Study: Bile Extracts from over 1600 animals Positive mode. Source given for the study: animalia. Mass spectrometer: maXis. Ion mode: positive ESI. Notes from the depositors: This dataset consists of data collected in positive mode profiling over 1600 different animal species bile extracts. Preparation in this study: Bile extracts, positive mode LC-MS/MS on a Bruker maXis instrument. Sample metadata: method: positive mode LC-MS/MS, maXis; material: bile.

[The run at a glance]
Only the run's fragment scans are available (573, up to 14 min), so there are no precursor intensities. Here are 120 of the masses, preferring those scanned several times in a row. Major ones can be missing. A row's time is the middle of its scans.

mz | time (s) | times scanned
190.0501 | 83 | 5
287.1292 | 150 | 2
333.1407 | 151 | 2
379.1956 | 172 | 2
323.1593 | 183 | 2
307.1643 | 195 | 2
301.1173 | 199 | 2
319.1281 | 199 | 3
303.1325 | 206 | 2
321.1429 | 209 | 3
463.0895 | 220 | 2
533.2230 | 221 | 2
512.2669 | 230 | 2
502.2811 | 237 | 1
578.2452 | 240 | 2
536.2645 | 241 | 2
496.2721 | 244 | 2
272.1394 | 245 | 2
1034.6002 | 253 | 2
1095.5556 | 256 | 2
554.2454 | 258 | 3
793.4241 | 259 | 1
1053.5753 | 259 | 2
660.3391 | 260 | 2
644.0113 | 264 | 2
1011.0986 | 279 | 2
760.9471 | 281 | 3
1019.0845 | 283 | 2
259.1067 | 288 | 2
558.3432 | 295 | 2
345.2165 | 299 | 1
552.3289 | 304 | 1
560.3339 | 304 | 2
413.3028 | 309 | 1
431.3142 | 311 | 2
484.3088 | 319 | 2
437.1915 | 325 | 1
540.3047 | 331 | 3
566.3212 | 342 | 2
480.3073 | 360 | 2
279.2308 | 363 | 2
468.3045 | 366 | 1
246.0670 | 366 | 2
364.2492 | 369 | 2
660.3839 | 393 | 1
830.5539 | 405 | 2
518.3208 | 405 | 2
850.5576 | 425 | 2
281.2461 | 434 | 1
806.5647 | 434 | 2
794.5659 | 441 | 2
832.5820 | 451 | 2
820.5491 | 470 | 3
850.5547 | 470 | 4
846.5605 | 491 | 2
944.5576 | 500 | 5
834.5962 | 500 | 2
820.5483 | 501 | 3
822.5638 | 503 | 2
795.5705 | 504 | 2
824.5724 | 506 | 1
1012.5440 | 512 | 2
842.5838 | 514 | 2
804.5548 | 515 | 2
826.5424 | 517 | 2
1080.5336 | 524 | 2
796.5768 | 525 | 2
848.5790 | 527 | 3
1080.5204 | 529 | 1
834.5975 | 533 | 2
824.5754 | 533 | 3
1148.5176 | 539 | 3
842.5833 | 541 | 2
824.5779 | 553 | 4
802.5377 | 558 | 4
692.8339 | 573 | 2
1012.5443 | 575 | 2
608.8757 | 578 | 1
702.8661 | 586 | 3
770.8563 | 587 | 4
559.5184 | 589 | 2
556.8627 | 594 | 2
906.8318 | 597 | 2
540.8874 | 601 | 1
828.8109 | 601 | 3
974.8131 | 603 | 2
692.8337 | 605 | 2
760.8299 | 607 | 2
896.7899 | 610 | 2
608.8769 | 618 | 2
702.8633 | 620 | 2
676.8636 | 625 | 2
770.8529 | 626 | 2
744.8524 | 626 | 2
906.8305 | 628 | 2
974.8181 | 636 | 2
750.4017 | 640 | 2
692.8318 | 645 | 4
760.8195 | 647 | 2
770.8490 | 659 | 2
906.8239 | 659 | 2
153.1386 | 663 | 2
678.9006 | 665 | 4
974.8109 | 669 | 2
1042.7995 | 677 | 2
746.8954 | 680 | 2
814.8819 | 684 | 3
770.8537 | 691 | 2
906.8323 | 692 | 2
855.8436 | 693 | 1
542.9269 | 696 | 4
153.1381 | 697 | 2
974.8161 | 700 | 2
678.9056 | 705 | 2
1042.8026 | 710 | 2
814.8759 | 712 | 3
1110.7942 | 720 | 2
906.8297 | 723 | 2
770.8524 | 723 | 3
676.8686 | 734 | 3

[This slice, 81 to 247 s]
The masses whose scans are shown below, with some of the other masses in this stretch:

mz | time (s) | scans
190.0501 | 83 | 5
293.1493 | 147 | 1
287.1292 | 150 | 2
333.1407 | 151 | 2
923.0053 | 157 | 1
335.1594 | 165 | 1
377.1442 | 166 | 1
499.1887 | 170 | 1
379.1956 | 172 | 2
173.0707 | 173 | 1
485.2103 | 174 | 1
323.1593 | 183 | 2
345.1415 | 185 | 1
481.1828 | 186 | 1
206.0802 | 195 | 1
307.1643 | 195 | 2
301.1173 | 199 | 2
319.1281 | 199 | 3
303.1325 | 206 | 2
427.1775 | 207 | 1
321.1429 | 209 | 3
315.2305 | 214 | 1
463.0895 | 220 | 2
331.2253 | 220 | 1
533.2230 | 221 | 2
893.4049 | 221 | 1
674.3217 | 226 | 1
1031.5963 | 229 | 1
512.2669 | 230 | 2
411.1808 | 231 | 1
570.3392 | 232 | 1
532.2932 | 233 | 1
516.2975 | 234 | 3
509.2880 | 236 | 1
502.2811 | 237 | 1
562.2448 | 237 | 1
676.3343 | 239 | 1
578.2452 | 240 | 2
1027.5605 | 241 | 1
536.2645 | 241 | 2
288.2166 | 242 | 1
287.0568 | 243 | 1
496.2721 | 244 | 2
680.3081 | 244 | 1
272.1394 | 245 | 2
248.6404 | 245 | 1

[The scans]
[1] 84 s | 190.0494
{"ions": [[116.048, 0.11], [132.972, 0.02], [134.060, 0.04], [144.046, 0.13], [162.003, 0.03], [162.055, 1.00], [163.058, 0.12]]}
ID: [M+H]+ of C10H7NO3, probably Kynurenic acid, O=C(O)c1cc(=O)c2ccccc2[nH]1.
Peak formulas, by exact mass: 116.048 = C8H6N+ (C2H2O3 lost) | 144.046 = C9H6NO+ (CH2O2 lost) | 162.055 = C9H8NO2+ (CO lost)
Possible structures for C10H7NO3 [M+H]+ (probability): Kynurenic acid, O=C(O)c1cc(=O)c2ccccc2[nH]1 0.80 | 8-hydroxy-2-quinolinecarboxylic acid, O=C(O)c1ccc2cccc(O)c2n1 0.05 | something else 0.15

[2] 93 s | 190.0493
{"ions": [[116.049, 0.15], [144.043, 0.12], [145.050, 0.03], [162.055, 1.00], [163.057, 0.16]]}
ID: [M+H]+ of C10H7NO3, probably Kynurenic acid, O=C(O)c1cc(=O)c2ccccc2[nH]1.
Peak formulas, by exact mass: 116.049 = C8H6N+ (C2H2O3 lost) | 144.043 = C9H6NO+ (CH2O2 lost) | 162.055 = C9H8NO2+ (CO lost)
Possible structures for C10H7NO3 [M+H]+ (probability): Kynurenic acid, O=C(O)c1cc(=O)c2ccccc2[nH]1 0.80 | 8-hydroxy-2-quinolinecarboxylic acid, O=C(O)c1ccc2cccc(O)c2n1 0.05 | something else 0.15

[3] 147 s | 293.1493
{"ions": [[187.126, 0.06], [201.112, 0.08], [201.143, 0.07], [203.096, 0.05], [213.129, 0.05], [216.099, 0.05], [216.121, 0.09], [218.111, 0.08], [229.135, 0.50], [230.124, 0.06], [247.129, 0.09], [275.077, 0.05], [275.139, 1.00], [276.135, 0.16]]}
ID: C15H21N2O4+; most likely C15H20N2O4 as [M+H]+. No structure assigned. A better scan would help confirm this.
Peak formulas, by exact mass: 201.112 = C10H17O4+ (C5H4N2 lost) | 216.121 = C10H18NO4+ (C5H3N lost) | 229.135 = C14H17N2O+ (CH2O2 + H2O lost) | 275.139 = C15H19N2O3+ (H2O lost)

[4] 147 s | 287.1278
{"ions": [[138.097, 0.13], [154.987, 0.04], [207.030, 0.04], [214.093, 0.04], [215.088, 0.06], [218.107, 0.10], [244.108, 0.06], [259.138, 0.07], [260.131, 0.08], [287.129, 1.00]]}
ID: Ion formula probably C15H16FN4O+.

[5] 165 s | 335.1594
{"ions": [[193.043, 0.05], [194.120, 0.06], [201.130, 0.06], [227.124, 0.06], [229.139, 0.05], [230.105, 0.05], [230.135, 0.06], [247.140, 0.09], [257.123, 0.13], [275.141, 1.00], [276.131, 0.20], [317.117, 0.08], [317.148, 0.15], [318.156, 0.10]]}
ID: Ion formula probably C17H23N2O5+.
Peak formulas, by exact mass: 275.141 = C15H19N2O3+ (C2H4O2 lost) | 317.148 = C17H21N2O4+ (H2O lost)

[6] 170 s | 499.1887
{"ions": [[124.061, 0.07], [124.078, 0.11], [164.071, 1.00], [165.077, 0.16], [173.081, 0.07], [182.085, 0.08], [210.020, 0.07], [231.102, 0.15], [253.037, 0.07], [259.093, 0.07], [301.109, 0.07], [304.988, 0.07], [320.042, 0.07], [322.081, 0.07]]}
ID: Ranked ion formulas (unconfirmed): C26H31N2O6S+ 0.14. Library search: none.

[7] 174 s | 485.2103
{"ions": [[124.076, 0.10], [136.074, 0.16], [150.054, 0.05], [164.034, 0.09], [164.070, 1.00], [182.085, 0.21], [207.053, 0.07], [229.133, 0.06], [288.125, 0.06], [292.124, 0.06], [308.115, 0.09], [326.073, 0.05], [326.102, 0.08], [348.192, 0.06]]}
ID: Ranked ion formulas (unconfirmed): C26H33N2O5S+ 0.10. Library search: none.

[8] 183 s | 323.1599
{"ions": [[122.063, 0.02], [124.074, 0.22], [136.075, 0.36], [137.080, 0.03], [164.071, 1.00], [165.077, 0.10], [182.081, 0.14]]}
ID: Ion formula probably C16H23N2O5+.
Peak formulas, by exact mass: 124.074 = C7H10NO+ | 136.075 = C8H10NO+ | 164.071 = C9H10NO2+ | 182.081 = C9H12NO3+

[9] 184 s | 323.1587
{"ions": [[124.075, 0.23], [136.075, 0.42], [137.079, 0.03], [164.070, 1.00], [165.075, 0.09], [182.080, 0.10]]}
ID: Ion formula probably C16H23N2O5+.
Peak formulas, by exact mass: 124.075 = C7H10NO+ | 136.075 = C8H10NO+ | 164.070 = C9H10NO2+ | 182.080 = C9H12NO3+

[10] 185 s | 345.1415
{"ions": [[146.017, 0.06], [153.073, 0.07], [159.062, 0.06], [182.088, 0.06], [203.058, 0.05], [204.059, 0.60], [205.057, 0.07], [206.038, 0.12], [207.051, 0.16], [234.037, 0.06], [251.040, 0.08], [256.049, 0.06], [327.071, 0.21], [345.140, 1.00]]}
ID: Ion formula probably C16H22N2NaO5+. Another ion of the same compound would help confirm this.

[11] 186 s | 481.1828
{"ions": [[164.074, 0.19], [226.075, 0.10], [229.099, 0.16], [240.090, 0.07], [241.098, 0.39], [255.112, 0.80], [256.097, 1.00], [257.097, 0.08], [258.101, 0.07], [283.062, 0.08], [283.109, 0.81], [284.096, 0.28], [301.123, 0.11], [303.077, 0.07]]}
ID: Ion formula probably C22H29N2O10+.
Peak formulas, by exact mass: 255.112 = C15H15N2O2+ | 256.097 = C15H14NO3+ | 284.096 = C9H18NO9+

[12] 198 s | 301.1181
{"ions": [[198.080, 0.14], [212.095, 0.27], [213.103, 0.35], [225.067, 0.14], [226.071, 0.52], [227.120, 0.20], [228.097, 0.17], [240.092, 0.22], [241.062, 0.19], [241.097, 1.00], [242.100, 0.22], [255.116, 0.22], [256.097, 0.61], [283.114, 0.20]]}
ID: C16H17N2O4+; most likely C16H16N2O4 as [M+H]+. No structure assigned.
Peak formulas, by exact mass: 213.103 = C13H13N2O+ (C3H4O3 lost) | 225.067 = C13H9N2O2+ (C3H8O2 lost) | 227.120 = C14H15N2O+ (C2H2O3 lost) | 241.062 = C13H9N2O3+ (C3H8O lost) | 241.097 = C14H13N2O2+ (C2H4O2 lost) | 256.097 = C15H14NO3+ (CH3NO lost)

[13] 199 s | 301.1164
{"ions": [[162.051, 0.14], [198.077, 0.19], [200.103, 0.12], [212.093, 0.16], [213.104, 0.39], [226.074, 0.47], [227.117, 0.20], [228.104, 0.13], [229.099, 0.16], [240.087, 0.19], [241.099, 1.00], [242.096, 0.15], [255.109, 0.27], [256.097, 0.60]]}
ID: The ion is C16H17N2O4+. A better scan would help confirm this.
Peak formulas, by exact mass: 212.093 = C10H14NO4+ (C6H3N lost) | 213.104 = C13H13N2O+ (C3H4O3 lost) | 227.117 = C14H15N2O+ (C2H2O3 lost) | 228.104 = C14H14NO2+ (C2H3NO2 lost) | 229.099 = C13H13N2O2+ (C3H4O2 lost) | 241.099 = C14H13N2O2+ (C2H4O2 lost) | 255.109 = C15H15N2O2+ (CH2O2 lost) | 256.097 = C15H14NO3+ (CH3NO lost)
Possible structures for C16H16N2O4 [M+H]+ (probability): C=CC1=C(C)C(=CC2=NC(=O)C(CCC(=O)O)=C2C)NC1=O 0.13 | CCc1cc(=O)n(C)c2c1C(=O)C1=C(NC(O)C=C1C)C2=O 0.04 | something else 0.83

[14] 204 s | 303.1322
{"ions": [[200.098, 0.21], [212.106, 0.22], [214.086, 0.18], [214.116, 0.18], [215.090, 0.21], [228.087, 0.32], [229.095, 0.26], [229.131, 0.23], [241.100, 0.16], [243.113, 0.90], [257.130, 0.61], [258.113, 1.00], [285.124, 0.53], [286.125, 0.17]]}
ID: Ion formula probably C16H19N2O4+.
Peak formulas, by exact mass: 212.106 = C14H14NO+ (C2H5NO3 lost) | 214.086 = C13H12NO2+ (C3H7NO2 lost) | 229.095 = C13H13N2O2+ (C3H6O2 lost) | 243.113 = C14H15N2O2+ (C2H4O2 lost) | 257.130 = C15H17N2O2+ (CH2O2 lost) | 258.113 = C15H16NO3+ (CH3NO lost) | 285.124 = C16H17N2O3+ (H2O lost)
Possible structures for C16H18N2O4 [M+H]+ (probability): COc1cc2c(cc1OC)C1=CC(=NO)C(=O)N1C(C)(C)C2 0.06 | C=CC1=C(C)C(=O)NC1=CC1=C(C)C(CCC(=O)O)C(=O)N1 0.05 | something else 0.89

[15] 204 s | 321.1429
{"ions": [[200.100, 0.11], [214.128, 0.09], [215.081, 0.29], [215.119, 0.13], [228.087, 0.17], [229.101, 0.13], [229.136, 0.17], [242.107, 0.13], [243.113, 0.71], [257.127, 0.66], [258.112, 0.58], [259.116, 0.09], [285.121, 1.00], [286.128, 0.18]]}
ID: Ion formula probably C16H21N2O5+. Another ion of the same compound would help confirm this.
Peak formulas, by exact mass: 215.081 = C12H11N2O2+ | 215.119 = C13H15N2O+ | 228.087 = C10H14NO5+ (C6H7N lost) | 243.113 = C14H15N2O2+ (C2H6O3 lost) | 257.127 = C15H17N2O2+ (CH2O2 + H2O lost) | 258.112 = C15H16NO3+ (CH5NO2 lost) | 285.121 = C16H17N2O3+ (2 H2O lost)

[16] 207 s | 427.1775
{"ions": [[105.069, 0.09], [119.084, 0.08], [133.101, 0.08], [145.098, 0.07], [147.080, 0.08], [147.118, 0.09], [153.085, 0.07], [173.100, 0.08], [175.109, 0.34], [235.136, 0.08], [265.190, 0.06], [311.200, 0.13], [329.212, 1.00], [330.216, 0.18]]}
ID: C21H31O7S+; most likely C21H30O7S as [M+H]+. No structure assigned.
Peak formulas, by exact mass: 105.069 = C8H9+ | 119.084 = C9H11+ | 133.101 = C10H13+ | 147.080 = C10H11O+ | 147.118 = C11H15+ | 173.100 = C9H17OS+ | 235.136 = C11H23O3S+ | 329.212 = C21H29O3+ (H2O4S lost)

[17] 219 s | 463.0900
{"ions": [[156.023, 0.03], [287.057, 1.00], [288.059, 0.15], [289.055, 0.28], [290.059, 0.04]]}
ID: C21H20ClN2O8+; most likely C21H19ClN2O8 as [M+H]+. No structure assigned.
Peak formulas, by exact mass: 287.057 = C15H12ClN2O2+
Possible structures for C21H19ClN2O8 [M+H]+ (probability): Oxazepam glucuronide, O=C1Nc2ccc(Cl)cc2C(c2ccccc2)=NC1OC1OC(C(=O)O)C(O)C(O)C1O 0.26 | something else 0.74

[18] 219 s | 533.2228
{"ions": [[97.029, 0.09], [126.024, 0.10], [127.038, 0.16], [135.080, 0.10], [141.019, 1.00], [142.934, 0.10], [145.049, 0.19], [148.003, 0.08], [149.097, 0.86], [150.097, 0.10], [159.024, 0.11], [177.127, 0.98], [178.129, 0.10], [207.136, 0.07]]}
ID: Ion formula probably C24H37O13+.
Peak formulas, by exact mass: 97.029 = C5H5O2+ | 127.038 = C6H7O3+ | 135.080 = C9H11O+ | 141.019 = C6H5O4+ | 145.049 = C6H9O4+ | 149.097 = C10H13O+ | 177.127 = C12H17O+ | 207.136 = C13H19O2+

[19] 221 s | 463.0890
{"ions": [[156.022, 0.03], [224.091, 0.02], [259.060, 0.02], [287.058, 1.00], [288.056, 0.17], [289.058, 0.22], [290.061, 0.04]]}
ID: C21H20ClN2O8+; most likely C21H19ClN2O8 as [M+H]+. No structure assigned.
Peak formulas, by exact mass: 287.058 = C15H12ClN2O2+ | 288.056 = C19H11ClN+ | 289.058 = C11H14ClN2O5+
Possible structures for C21H19ClN2O8 [M+H]+ (probability): Oxazepam glucuronide, O=C1Nc2ccc(Cl)cc2C(c2ccccc2)=NC1OC1OC(C(=O)O)C(O)C(O)C1O 0.26 | something else 0.74

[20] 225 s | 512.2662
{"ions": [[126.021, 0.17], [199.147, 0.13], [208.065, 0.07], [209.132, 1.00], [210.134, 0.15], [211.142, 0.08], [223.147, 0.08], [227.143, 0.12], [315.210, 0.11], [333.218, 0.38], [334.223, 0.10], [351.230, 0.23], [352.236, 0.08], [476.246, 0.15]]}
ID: C26H42NO7S+; most likely C26H41NO7S as [M+H]+. No structure assigned. Class: Steroids and steroid derivatives. A better scan would help confirm this.
Peak formulas, by exact mass: 126.021 = C2H8NO3S+ | 199.147 = C15H19+ | 208.065 = C7H14NO4S+ | 209.132 = C16H17+ | 223.147 = C17H19+ | 227.143 = C16H19O+ | 333.218 = C24H29O+ | 351.230 = C24H31O2+ | 476.246 = C26H38NO5S+ (2 H2O lost)
Possible structures for C26H41NO7S [M+H]+ (probability): CC(CCC(=O)NCCS(=O)(=O)O)C1CCC2C3C(=O)CC4CC(O)CCC4(C)C3CC(=O)C12C (in silico) 0.10 | something else 0.90

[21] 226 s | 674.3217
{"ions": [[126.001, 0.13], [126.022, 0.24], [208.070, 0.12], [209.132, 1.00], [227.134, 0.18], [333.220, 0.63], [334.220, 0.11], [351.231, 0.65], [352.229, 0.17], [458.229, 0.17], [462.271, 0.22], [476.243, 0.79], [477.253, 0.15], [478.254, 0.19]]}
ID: Ion formula probably C32H52NO12S+.
Peak formulas, by exact mass: 126.022 = C2H8NO3S+ | 209.132 = C16H17+ | 462.271 = C22H40NO9+
Possible structures for C32H51NO12S [M+H]+ (probability): CC(CCC(=O)NCCS(=O)(=O)O)C1CCC2C3C(O)CC4=CC(=O)CCC4(C)C3CC(OC3OC(CO)C(O)C(O)C3O)C12C (in silico) 0.08 | CC(CCC(=O)NCCS(=O)(=O)O)C1CCC2C3C(OC4OC(CO)C(O)C(O)C4O)CC4=CC(=O)CCC4(C)C3CC(O)C12C (in silico) 0.04 | something else 0.88

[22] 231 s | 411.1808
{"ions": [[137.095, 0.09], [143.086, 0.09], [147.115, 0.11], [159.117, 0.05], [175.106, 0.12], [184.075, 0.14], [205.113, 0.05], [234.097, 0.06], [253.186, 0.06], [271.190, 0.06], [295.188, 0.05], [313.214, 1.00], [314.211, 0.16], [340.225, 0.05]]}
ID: Ion formula probably C21H31O6S+. A better scan would help confirm this.
Peak formulas, by exact mass: 137.095 = C9H13O+ | 143.086 = C11H11+ | 147.115 = C11H15+ | 159.117 = C12H15+ | 271.190 = C15H27O4+ | 295.188 = C17H27O4+ | 313.214 = C21H29O2+ (H2O4S lost)

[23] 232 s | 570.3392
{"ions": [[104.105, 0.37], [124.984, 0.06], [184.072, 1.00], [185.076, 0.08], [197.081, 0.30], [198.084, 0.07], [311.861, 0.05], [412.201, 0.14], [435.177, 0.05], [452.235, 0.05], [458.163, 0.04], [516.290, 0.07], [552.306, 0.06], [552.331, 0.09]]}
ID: Tentatively the lipid LPC 18:1;O3 (C26H52NO10P, [M+H]+). A better scan would help confirm this.
Peak formulas, by exact mass: 104.105 = C5H14NO+ | 197.081 = C10H13O4+ | 452.235 = C20H39NO8P+ | 516.290 = C22H47NO10P+ (C4H6 lost) | 552.331 = C26H51NO9P+ (H2O lost)

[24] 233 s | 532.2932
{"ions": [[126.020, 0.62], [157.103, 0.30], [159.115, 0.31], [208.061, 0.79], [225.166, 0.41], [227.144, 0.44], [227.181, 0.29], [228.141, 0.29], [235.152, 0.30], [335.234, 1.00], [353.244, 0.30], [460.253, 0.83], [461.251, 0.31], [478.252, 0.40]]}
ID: [M+H]+ of C26H45NO8S; a weak lead is CC(CCC(=O)NCCS(=O)(=O)O)C1CCC2C3C(O)CC4C(O)C(O)CCC4(C)C3CC(O)C12C or something close to it. Class: Steroids and steroid derivatives.
Peak formulas, by exact mass: 157.103 = C9H17S+ | 159.115 = C12H15+ | 228.141 = C12H22NOS+ | 335.234 = C24H31O+ | 353.244 = C24H33O2+ | 460.253 = C26H38NO4S+ | 461.251 = C23H41O7S+ (C3H5NO lost)
Possible structures for C26H45NO8S [M+H]+ (probability): CC(CCC(=O)NCCS(=O)(=O)O)C1CCC2C3C(O)CC4C(O)C(O)CCC4(C)C3CC(O)C12C 0.23 | CC(CCC(=O)NCCS(=O)(=O)O)C1CCC2C3C(O)C(O)C4CC(O)CCC4(C)C3CC(O)C12C (in silico) 0.03 | CC(CCC(=O)NCCS(=O)(=O)O)C1CCC2C3C(O)CC4CC(O)C(O)CC4(C)C3CC(O)C12C (in silico) 0.03 | CC(CCC(=O)NCCS(=O)(=O)O)C1C(O)CC2C3C(O)CC4CC(O)CCC4(C)C3CC(O)C21C (in silico) 0.03 | something else 0.68

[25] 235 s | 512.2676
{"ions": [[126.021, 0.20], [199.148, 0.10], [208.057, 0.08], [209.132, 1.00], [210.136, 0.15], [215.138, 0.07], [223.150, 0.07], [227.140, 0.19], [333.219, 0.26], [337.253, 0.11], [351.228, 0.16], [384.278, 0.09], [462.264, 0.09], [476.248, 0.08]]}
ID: C26H42NO7S+; most likely C26H41NO7S as [M+H]+. No structure assigned.
Peak formulas, by exact mass: 126.021 = C2H8NO3S+ | 199.148 = C15H19+ | 209.132 = C16H17+ | 227.140 = C16H19O+ | 333.219 = C24H29O+ | 351.228 = C24H31O2+ | 476.248 = C26H38NO5S+ (2 H2O lost)
Possible structures for C26H41NO7S [M+H]+ (probability): CC(CCC(=O)NCCS(=O)(=O)O)C1CCC2C3C(O)CC4=CC(=O)CCC4(C)C3CC(O)C12C (in silico) 0.11 | something else 0.89

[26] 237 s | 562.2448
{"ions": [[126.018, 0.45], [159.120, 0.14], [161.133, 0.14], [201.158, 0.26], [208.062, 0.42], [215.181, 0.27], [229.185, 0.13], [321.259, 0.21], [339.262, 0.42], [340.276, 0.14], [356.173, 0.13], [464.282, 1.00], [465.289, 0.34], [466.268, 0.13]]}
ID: Ion formula probably C26H44NO8S2+.
Peak formulas, by exact mass: 126.018 = C5H4NO3+ | 159.120 = C9H19S+ | 161.133 = C12H17+ | 208.062 = C7H14NO4S+ | 464.282 = C26H42NO4S+ (H2O4S lost)
Possible structures for C26H45NO9S2 [M+H-H2O]+ (probability): Taurochenodeoxycholic acid 3-sulfate, CC(CCC(=O)NCCS(=O)(=O)O)C1CCC2C3C(O)CC4CC(OS(=O)(=O)O)CCC4(C)C3CCC12C 0.07 | taurodeoxycholic acid 3-sulfate, CC(CCC(=O)NCCS(=O)(=O)O)C1CCC2C3CCC4CC(OS(=O)(=O)O)CCC4(C)C3CC(O)C12C 0.04 | something else 0.89

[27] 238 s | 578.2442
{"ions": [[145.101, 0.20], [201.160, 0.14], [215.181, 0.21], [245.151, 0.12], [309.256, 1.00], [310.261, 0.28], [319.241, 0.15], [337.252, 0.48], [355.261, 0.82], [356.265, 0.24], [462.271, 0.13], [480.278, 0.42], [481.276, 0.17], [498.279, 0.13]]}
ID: C26H44NO9S2+; most likely C26H43NO9S2 as [M+H]+. No structure assigned.
Peak formulas, by exact mass: 145.101 = C11H13+ | 245.151 = C16H21O2+ | 309.256 = C23H33+ | 355.261 = C24H35O2+ | 480.278 = C26H42NO5S+ (H2O4S lost) | 481.276 = C26H41O8+ (H3NOS2 lost)
Possible structures for C26H43NO9S2 [M+H]+ (probability): CC(CCC(=O)NCCS(=O)(=O)O)C1CCC2C3CCC4CC(OS(=O)(=O)O)CCC4(C)C3CC(=O)C12C (in silico) 0.15 | something else 0.85

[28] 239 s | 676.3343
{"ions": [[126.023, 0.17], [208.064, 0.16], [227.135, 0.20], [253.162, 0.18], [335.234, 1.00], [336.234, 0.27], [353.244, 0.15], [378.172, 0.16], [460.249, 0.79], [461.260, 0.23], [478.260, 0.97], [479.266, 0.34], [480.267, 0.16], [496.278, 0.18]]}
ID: C32H54NO12S+; most likely C32H53NO12S as [M+H]+. No structure assigned. Class: Steroids and steroid derivatives.
Peak formulas, by exact mass: 126.023 = C2H8NO3S+ | 208.064 = C7H14NO4S+ | 335.234 = C24H31O+ | 353.244 = C24H33O2+ | 496.278 = C22H42NO11+

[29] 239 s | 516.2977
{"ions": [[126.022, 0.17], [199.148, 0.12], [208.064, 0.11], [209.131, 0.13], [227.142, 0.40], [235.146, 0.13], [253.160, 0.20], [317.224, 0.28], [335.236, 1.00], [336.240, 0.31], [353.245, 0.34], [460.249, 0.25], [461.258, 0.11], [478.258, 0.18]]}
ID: [M+H]+ of C26H45NO7S; probably Taurocholic acid, CC(CCC(=O)NCCS(=O)(=O)O)C1CCC2C3C(O)CC4CC(O)CCC4(C)C3CC(O)C12C or a near isomer. Class: Steroids and steroid derivatives.
Peak formulas, by exact mass: 126.022 = C2H8NO3S+ | 199.148 = C15H19+ | 208.064 = C7H14NO4S+ | 209.131 = C16H17+ | 227.142 = C16H19O+ | 235.146 = C18H19+ | 317.224 = C24H29+ | 353.245 = C24H33O2+ | 461.258 = C23H41O7S+ (C3H5N lost)
Possible structures for C26H45NO7S [M+H]+ (probability): Taurocholic acid, CC(CCC(=O)NCCS(=O)(=O)O)C1CCC2C3C(O)CC4CC(O)CCC4(C)C3CC(O)C12C 0.06 | CC(CCC(=O)NCCS(=O)(=O)O)C1CCC2C3(O)CCC4CC(O)CCC4(C)C3CC(O)C12C 0.06 | CC(CCC(=O)O)C1CCC2C3C(O)CC4CC(O)CC(S(=O)(=O)CCN)C4(C)C3CC(O)C12C 0.06 | something else 0.82

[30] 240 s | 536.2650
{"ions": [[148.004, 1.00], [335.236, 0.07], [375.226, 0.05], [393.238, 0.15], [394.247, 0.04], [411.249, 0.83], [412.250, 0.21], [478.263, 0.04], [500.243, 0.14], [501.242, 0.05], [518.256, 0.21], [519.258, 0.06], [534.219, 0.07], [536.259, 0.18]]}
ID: [M+Na]+ of C26H43NO7S; a weak lead is CC(CCC(=O)NCCS(=O)(=O)O)C1CCC2C3C(O)CC4CC(O)CCC4(C)C3CC(=O)C12C or something close to it.
Peak formulas, by exact mass: 518.256 = C26H41NNaO6S+ (H2O lost) | 536.259 = C26H43NNaO7S+ precursor

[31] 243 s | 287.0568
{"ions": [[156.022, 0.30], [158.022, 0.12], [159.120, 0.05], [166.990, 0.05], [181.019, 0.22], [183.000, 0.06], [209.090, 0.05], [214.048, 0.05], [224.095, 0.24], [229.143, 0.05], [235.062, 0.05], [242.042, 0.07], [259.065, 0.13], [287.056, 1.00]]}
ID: Ion formula probably C15H12ClN2O2+.
Peak formulas, by exact mass: 156.022 = C7H7ClNO+ | 166.990 = C8H4ClO2+ | 259.065 = C14H12ClN2O+ (CO lost) | 287.056 = C15H12ClN2O2+ precursor

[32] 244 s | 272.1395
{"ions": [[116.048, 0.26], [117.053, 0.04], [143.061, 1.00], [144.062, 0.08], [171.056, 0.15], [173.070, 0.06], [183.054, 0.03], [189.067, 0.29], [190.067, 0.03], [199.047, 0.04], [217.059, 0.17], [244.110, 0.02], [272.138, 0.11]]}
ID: Ion formula probably C15H18N3O2+. A better scan would help confirm this.
Peak formulas, by exact mass: 116.048 = C8H6N+ | 143.061 = C9H7N2+ | 171.056 = C10H7N2O+ | 173.070 = C10H9N2O+ (C5H9NO lost) | 189.067 = C10H9N2O2+ (C5H9N lost) | 272.138 = C15H18N3O2+ precursor

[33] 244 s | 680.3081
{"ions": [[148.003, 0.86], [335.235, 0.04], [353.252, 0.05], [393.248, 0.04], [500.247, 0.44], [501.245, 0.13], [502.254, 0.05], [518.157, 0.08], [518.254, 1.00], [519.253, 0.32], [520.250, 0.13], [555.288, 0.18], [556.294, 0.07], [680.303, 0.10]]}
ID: Ion formula probably C32H51NNaO11S+.
Peak formulas, by exact mass: 518.254 = C26H41NNaO6S+ | 555.288 = C30H44NaO8+ | 680.303 = C32H51NNaO11S+ precursor

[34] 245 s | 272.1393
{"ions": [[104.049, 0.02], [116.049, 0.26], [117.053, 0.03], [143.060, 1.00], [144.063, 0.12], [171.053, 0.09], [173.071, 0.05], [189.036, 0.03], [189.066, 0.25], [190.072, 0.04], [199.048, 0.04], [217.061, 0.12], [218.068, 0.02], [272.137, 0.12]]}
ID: Ion formula probably C15H18N3O2+. A better scan would help confirm this.
Peak formulas, by exact mass: 116.049 = C8H6N+ | 143.060 = C9H7N2+ | 171.053 = C10H7N2O+ | 173.071 = C10H9N2O+ (C5H9NO lost) | 189.066 = C10H9N2O2+ (C5H9N lost) | 199.048 = C11H7N2O2+ (C4H11N lost) | 272.137 = C15H18N3O2+ precursor

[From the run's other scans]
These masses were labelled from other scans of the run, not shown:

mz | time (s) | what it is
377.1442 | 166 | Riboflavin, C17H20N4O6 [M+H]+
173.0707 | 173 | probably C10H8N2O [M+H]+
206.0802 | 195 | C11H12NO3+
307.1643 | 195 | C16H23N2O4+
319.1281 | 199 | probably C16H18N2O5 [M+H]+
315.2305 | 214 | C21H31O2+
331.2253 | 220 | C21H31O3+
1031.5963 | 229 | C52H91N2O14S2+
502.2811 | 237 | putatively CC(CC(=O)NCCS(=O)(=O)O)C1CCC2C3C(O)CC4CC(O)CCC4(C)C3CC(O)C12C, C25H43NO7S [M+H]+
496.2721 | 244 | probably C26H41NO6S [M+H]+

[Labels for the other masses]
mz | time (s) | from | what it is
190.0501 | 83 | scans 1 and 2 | likely Kynurenic acid, C10H7NO3 [M+H]+
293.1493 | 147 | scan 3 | probably C15H20N2O4 [M+H]+
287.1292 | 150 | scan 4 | tentatively C15H16FN4O+
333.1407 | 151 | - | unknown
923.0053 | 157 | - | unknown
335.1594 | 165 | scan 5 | tentatively C17H23N2O5+
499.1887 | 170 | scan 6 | unknown
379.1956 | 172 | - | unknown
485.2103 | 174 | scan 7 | unknown
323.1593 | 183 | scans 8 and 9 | tentatively C16H23N2O5+
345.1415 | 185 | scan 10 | tentatively C16H22N2NaO5+
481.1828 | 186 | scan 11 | tentatively C22H29N2O10+
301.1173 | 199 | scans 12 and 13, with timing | probably [M+H-H2O]+ of the molecule that gives 319.1281 (C16H18N2O5)
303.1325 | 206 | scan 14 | tentatively C16H19N2O4+
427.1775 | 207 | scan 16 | probably C21H30O7S [M+H]+
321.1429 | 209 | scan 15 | tentatively C16H21N2O5+
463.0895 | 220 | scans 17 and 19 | probably C21H19ClN2O8 [M+H]+
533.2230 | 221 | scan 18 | tentatively C24H37O13+
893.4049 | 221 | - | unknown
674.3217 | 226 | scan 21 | tentatively C32H52NO12S+
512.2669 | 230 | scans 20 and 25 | probably C26H41NO7S [M+H]+
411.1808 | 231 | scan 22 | tentatively C21H31O6S+
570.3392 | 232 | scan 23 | tentatively LPC 18:1;O3, C26H52NO10P [M+H]+
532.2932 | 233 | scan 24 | tentatively CC(CCC(=O)NCCS(=O)(=O)O)C1CCC2C3C(O)CC4C(O)C(O)CCC4(C)C3CC(O)C12C or an isomer, C26H45NO8S [M+H]+
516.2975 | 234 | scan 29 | likely Taurocholic acid or an isomer, C26H45NO7S [M+H]+
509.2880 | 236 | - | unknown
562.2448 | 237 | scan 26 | tentatively C26H44NO8S2+
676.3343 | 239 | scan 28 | probably C32H53NO12S [M+H]+
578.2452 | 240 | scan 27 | probably C26H43NO9S2 [M+H]+
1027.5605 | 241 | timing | probably [2M+H]+ of the molecule that gives 536.2645 (C26H43NO7S)
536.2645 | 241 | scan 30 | tentatively CC(CCC(=O)NCCS(=O)(=O)O)C1CCC2C3C(O)CC4CC(O)CCC4(C)C3CC(=O)C12C or an isomer, C26H43NO7S [M+Na]+
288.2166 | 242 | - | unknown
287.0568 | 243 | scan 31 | tentatively C15H12ClN2O2+
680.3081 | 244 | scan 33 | tentatively C32H51NNaO11S+
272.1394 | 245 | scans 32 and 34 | tentatively C15H18N3O2+
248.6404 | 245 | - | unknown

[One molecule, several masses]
- At 199 s, 2 masses probably come from one molecule, C16H18N2O5: 319.1281 [M+H]+ and 301.1173 [M+H-H2O]+.
- At 241 s, 2 masses probably come from one molecule, tentatively CC(CCC(=O)NCCS(=O)(=O)O)C1CCC2C3C(O)CC4CC(O)CCC4(C)C3CC(=O)C12C or an isomer (C26H43NO7S): 536.2645 [M+Na]+ and 1027.5605 [2M+H]+.